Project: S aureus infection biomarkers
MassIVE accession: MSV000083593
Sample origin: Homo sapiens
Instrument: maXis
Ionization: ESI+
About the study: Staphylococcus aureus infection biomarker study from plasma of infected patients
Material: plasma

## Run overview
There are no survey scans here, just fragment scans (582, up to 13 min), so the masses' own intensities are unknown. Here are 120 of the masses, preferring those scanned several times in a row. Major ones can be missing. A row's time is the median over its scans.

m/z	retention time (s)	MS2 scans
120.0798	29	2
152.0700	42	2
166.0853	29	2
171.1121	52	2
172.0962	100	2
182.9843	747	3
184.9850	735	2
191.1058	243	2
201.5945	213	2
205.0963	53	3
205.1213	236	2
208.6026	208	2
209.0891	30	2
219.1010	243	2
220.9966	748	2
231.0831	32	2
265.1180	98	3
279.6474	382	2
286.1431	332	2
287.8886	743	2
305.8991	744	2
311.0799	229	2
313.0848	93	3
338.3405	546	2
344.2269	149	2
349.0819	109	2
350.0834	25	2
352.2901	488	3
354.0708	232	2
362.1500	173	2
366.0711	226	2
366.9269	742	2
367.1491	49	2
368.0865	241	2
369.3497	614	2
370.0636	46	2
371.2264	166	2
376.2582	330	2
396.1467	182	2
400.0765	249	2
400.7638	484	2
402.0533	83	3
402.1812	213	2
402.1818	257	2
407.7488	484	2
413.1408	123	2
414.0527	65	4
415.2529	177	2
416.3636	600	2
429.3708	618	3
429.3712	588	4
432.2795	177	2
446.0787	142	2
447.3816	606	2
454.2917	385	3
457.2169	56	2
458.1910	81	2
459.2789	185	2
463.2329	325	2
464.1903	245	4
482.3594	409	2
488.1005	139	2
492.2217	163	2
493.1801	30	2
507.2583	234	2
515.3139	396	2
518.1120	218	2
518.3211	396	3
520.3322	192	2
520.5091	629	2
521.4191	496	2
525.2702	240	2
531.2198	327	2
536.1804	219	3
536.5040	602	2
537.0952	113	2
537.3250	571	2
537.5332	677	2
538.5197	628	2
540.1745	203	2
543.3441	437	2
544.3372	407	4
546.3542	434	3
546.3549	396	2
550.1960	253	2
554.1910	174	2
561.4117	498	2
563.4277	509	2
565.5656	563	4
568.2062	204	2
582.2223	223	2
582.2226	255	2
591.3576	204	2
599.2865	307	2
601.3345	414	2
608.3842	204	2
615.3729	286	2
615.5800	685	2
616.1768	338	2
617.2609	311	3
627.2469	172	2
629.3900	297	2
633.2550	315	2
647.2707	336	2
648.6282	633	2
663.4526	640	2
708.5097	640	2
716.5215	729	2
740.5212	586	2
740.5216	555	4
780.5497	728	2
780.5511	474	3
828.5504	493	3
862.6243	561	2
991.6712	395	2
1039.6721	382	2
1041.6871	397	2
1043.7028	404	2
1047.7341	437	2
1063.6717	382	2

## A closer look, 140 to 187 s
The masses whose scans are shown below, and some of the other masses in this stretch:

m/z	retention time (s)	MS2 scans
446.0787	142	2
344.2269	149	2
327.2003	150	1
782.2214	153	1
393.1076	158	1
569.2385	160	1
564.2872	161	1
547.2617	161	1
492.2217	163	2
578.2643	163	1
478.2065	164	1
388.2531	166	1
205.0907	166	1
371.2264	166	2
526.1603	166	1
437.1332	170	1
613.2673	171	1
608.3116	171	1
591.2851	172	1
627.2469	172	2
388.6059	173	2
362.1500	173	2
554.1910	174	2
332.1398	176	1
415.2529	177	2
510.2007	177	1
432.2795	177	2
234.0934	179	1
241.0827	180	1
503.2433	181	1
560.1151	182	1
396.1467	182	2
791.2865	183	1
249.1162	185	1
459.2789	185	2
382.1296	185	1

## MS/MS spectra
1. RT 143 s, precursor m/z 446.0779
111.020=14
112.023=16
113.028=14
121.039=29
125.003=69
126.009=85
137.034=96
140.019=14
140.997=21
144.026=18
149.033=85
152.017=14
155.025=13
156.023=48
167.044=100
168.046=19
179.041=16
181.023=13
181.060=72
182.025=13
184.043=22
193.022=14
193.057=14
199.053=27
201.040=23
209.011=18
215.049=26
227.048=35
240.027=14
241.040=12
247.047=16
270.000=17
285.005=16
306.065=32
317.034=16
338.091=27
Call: C15H20N5O7S2+; most likely C15H19N5O7S2 as [M+H]+. No structure assigned.
Peaks: 338.091: C13H16N5O4S+; 317.034: C13H9N4O4S+; 306.065: C12H12N5O3S+; 270.000: C9H8N3O3S2+; 227.048: C9H11N2O3S+; 199.053: C8H11N2O2S+; 193.057: C5H13N4S2+; 182.025: C8H8NO2S+; 181.060: C8H9N2O3+; 181.023: C7H5N2O4+; 167.044: C7H7N2O3+; 156.023: C5H6N3OS+; 152.017: C7H6NOS+; 149.033: C7H5N2O2+; 137.034: C6H5N2O2+; 125.003: C4H3N3S+•; 121.039: C6H5N2O+; 112.023: CH6NO5+

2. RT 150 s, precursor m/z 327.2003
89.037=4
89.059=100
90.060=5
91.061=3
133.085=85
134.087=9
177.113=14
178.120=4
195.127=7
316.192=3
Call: Tentatively heptaethylene glycol, OCCOCCOCCOCCOCCOCCOCCO (C14H30O8, [M+H]+). This ion alone may not settle the call.
Peaks: 133.085: C6H13O3+; 89.059: C4H9O2+

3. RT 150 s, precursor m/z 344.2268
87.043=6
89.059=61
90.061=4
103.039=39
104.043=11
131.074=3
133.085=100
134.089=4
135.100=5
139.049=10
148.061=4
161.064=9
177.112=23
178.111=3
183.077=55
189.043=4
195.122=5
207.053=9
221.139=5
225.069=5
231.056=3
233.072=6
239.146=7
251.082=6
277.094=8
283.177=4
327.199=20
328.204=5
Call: Appears at about the same time as scan 2, and the two masses fit one molecule, C14H30O8, as [M+H]+ there and [M+NH4]+ here. Likely heptaethylene glycol, OCCOCCOCCOCCOCCOCCOCCO (C14H30O8, [M+NH4]+). Likely class: Organooxygen compounds.
Peaks: 327.199: C14H31O8+ (loss of NH3); 195.122: C8H19O5+; 177.112: C8H17O4+; 133.085: C6H13O3+; 103.039: C4H7O3+; 89.059: C4H9O2+; 87.043: C4H7O2+
Candidates for C14H30O8 [M+NH4]+, with the chance of each: heptaethylene glycol, OCCOCCOCCOCCOCCOCCOCCO, p=0.80; something else, p=0.20

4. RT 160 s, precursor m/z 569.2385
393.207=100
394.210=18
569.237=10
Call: C22H42NaO15+; most likely C22H42O15 as [M+Na]+. No structure assigned.
Peaks: 569.237: precursor; 393.207: C16H34NaO9+
Candidates for C22H42O15 [M+Na]+, with the chance of each: O=C(O)C1OC(OCCOCCOCCOCCOCCOCCOCCOCCO)C(O)C(O)C1O (in silico), p=0.15; something else, p=0.85

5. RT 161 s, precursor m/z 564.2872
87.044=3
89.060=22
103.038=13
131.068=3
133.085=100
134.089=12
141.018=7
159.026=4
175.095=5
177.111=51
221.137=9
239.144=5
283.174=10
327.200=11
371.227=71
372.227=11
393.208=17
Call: Elutes with scan 4, and together they fit one molecule, C22H42O15, as [M+Na]+ there and [M+NH4]+ here. The ion is then C22H46NO15+.
Peaks: 371.227: C16H35O9+; 327.200: C14H31O8+; 283.174: C12H27O7+; 221.137: C10H21O5+; 177.111: C8H17O4+; 175.095: C8H15O4+; 141.018: C6H5O4+; 133.085: C6H13O3+; 103.038: C4H7O3+; 89.060: C4H9O2+
Candidates for C22H42O15 [M+NH4]+, with the chance of each: O=C(O)C1OC(OCCOCCOCCOCCOCCOCCOCCOCCO)C(O)C(O)C1O (in silico), p=0.15; something else, p=0.85

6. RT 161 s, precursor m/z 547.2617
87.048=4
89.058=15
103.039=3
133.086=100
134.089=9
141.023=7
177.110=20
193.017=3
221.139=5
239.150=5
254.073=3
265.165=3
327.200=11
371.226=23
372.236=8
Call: Tentative composition C22H43O15+. This ion alone may not settle the call.
Peaks: 371.226: C16H35O9+; 327.200: C14H31O8+; 133.086: C6H13O3+

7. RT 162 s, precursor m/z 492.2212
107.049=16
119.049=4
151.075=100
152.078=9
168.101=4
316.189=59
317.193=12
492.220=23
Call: C25H34NO9+; most likely C25H33NO9 as [M+H]+. No structure assigned.
Peaks: 492.220: precursor; 316.189: C19H26NO3+; 151.075: C9H11O2+; 119.049: C8H7O+; 107.049: C7H7O+

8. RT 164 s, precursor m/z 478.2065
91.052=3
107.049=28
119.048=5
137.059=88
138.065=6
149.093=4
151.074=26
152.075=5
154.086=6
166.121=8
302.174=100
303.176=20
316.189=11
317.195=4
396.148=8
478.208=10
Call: C24H32NO9+; most likely C24H31NO9 as [M+H]+. No structure assigned.
Peaks: 478.208: precursor; 316.189: C19H26NO3+; 302.174: C18H24NO3+; 154.086: C8H12NO2+; 151.074: C9H11O2+; 137.059: C8H9O2+; 119.048: C8H7O+; 107.049: C7H7O+

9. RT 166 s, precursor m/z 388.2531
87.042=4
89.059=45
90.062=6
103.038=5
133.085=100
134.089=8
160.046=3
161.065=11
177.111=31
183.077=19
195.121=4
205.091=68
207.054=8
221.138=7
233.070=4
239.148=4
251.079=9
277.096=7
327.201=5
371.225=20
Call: Tentatively Octaethylene glycol, OCCOCCOCCOCCOCCOCCOCCOCCO (C16H34O9, [M+NH4]+).
Peaks: 371.225: C16H35O9+ (loss of NH3); 327.201: C14H31O8+ (loss of C2H7NO); 239.148: C10H23O6+; 195.121: C8H19O5+; 177.111: C8H17O4+; 133.085: C6H13O3+; 103.038: C4H7O3+; 89.059: C4H9O2+
Candidates for C16H34O9 [M+NH4]+, with the chance of each: Octaethylene glycol, OCCOCCOCCOCCOCCOCCOCCOCCO, p=0.68; something else, p=0.32

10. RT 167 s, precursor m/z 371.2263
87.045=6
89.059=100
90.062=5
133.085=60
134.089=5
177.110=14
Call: Elutes with scan 9, and together they fit one molecule, C16H34O9, as [M+NH4]+ there and [M+H]+ here. [M+H]+ of C16H34O9; a weak lead is Octaethylene glycol, OCCOCCOCCOCCOCCOCCOCCOCCO or something close to it. This ion alone may not settle the call.
Peaks: 133.085: C6H13O3+; 89.059: C4H9O2+

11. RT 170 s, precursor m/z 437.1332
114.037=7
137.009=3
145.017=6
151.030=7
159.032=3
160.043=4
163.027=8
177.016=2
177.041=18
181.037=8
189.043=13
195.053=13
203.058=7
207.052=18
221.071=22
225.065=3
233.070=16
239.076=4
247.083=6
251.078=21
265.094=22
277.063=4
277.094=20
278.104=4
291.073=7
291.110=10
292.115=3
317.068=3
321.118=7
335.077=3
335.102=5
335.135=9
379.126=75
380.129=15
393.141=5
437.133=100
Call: Likely metal adduct ion.

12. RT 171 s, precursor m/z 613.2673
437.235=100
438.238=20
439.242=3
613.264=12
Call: Ion formula C24H46NaO16+; adduct and structure open. This ion alone may not settle the call.
Peaks: 613.264: precursor; 437.235: C18H38NaO10+

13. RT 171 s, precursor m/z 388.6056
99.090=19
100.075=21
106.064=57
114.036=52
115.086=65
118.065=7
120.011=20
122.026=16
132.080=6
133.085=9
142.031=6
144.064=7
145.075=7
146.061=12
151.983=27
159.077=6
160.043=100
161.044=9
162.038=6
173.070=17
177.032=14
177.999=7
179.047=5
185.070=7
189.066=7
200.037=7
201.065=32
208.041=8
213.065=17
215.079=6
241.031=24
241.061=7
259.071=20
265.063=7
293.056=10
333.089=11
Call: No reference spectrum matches. Formula: undetermined. Low-mass fragments fit 145.075 C9H9N2+, 132.080 C9H10N+, 118.065 C8H8N+, 115.086 C5H11N2O+, 106.064 C7H8N+, 100.075 C5H10NO+, 99.090 C5H11N2+.

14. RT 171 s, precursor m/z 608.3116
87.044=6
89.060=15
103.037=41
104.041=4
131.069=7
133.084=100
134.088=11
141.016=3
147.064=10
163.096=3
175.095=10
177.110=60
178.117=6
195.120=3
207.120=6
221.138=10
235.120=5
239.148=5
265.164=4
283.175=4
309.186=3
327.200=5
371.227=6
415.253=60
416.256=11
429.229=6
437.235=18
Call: Tentative composition C24H50NO16+. This ion alone may not settle the call. Some main peaks are unassigned, so the spectrum may be mixed.

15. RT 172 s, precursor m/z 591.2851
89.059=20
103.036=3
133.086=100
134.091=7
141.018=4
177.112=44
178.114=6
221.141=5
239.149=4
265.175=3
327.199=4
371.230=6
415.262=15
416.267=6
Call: Ion formula C24H47O16+; adduct and structure open.
Peaks: 327.199: C14H31O8+; 239.149: C10H23O6+; 133.086: C6H13O3+; 89.059: C4H9O2+

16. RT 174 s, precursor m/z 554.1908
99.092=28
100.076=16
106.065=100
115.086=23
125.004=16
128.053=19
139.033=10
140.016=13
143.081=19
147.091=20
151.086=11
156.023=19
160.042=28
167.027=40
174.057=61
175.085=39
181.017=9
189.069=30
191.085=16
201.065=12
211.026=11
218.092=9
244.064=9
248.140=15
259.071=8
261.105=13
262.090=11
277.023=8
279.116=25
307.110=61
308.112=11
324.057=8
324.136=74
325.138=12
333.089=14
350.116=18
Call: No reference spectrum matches. Formula: undetermined. Low-mass fragments fit 151.086 C8H11N2O+, 115.086 C5H11N2O+, 106.065 C7H8N+, 100.076 C5H10NO+, 99.092 C5H11N2+.

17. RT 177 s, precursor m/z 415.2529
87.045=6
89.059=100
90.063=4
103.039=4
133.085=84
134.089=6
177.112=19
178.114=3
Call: Level 3: C18H38O10 | [M+H]+ | Nonaethylene glycol or isomer | OCCOCCOCCOCCOCCOCCOCCOCCOCCO.
Peaks: 177.112: C8H17O4+; 133.085: C6H13O3+; 89.059: C4H9O2+

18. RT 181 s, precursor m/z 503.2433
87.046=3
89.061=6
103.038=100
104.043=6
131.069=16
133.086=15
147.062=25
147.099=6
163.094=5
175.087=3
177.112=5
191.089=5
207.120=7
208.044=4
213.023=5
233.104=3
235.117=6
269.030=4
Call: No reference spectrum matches. Formula: undetermined. Low-mass fragments fit 133.086 C6H13O3+, 103.038 C4H7O3+.

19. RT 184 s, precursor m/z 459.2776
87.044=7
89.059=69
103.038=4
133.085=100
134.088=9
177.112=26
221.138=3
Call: [M+H]+ of C20H42O11. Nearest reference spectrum decaethylene glycol, OCCOCCOCCOCCOCCOCCOCCOCCOCCOCCO; the fit is partial, so an isomer is as likely.
Peaks: 221.138: C10H21O5+; 177.112: C8H17O4+; 133.085: C6H13O3+; 89.059: C4H9O2+; 87.044: C4H7O2+

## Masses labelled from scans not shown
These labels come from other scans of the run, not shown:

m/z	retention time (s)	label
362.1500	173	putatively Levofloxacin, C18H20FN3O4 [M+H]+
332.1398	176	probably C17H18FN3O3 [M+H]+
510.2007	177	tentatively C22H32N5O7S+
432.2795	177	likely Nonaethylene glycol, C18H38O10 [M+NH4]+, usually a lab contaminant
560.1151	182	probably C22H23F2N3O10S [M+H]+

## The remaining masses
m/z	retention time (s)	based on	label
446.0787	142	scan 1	probably C15H19N5O7S2 [M+H]+
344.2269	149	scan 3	likely heptaethylene glycol, C14H30O8 [M+NH4]+, usually a lab contaminant
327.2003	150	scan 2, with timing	probably [M+H]+ of the molecule that gives 344.2269 (likely heptaethylene glycol), usually a lab contaminant
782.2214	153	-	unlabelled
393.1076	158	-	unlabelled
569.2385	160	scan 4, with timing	probably [M+Na]+ of the molecule that gives 564.2872 (C22H42O15)
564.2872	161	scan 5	probably C22H42O15 [M+NH4]+
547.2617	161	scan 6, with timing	probably [M+H]+ of the molecule that gives 564.2872 (C22H42O15)
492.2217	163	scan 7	probably C25H33NO9 [M+H]+
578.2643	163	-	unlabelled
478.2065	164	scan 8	probably C24H31NO9 [M+H]+
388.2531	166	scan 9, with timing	probably [M+NH4]+ of the molecule that gives 371.2264 (tentatively Octaethylene glycol or an isomer), usually a lab contaminant
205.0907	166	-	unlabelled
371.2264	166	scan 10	tentatively Octaethylene glycol or an isomer, C16H34O9 [M+H]+, usually a lab contaminant
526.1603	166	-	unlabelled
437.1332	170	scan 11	probably a metal adduct ion
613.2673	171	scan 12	probably C24H46NaO16+
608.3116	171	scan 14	tentatively C24H50NO16+ (the spectrum may be mixed)
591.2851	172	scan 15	C24H47O16+
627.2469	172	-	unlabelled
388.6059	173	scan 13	unlabelled
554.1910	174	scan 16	unlabelled
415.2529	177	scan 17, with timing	probably [M+H]+ of the molecule that gives 432.2795 (likely Nonaethylene glycol), usually a lab contaminant
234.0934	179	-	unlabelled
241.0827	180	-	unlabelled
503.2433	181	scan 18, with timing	probably [M+2Na-H]+ of the molecule that gives 459.2789 (tentatively decaethylene glycol or an isomer), usually a lab contaminant
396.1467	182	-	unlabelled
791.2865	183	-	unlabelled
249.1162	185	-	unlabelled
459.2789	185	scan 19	tentatively decaethylene glycol or an isomer, C20H42O11 [M+H]+, usually a lab contaminant
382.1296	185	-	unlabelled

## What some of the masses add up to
- At 149 s, 2 masses probably come from one molecule, likely heptaethylene glycol (C14H30O8), usually a lab contaminant: 344.2269 [M+NH4]+ and 327.2003 [M+H]+.
- At 161 s, 3 masses probably come from one molecule, C22H42O15: 564.2872 [M+NH4]+, 547.2617 [M+H]+ and 569.2385 [M+Na]+.
- At 166 s, 2 masses probably come from one molecule, tentatively Octaethylene glycol or an isomer (C16H34O9), usually a lab contaminant: 371.2264 [M+H]+ and 388.2531 [M+NH4]+.
- At 177 s, 2 masses probably come from one molecule, likely Nonaethylene glycol (C18H38O10), usually a lab contaminant: 432.2795 [M+NH4]+ and 415.2529 [M+H]+.
- At 185 s, 2 masses probably come from one molecule, tentatively decaethylene glycol or an isomer (C20H42O11), usually a lab contaminant: 459.2789 [M+H]+ and 503.2433 [M+2Na-H]+.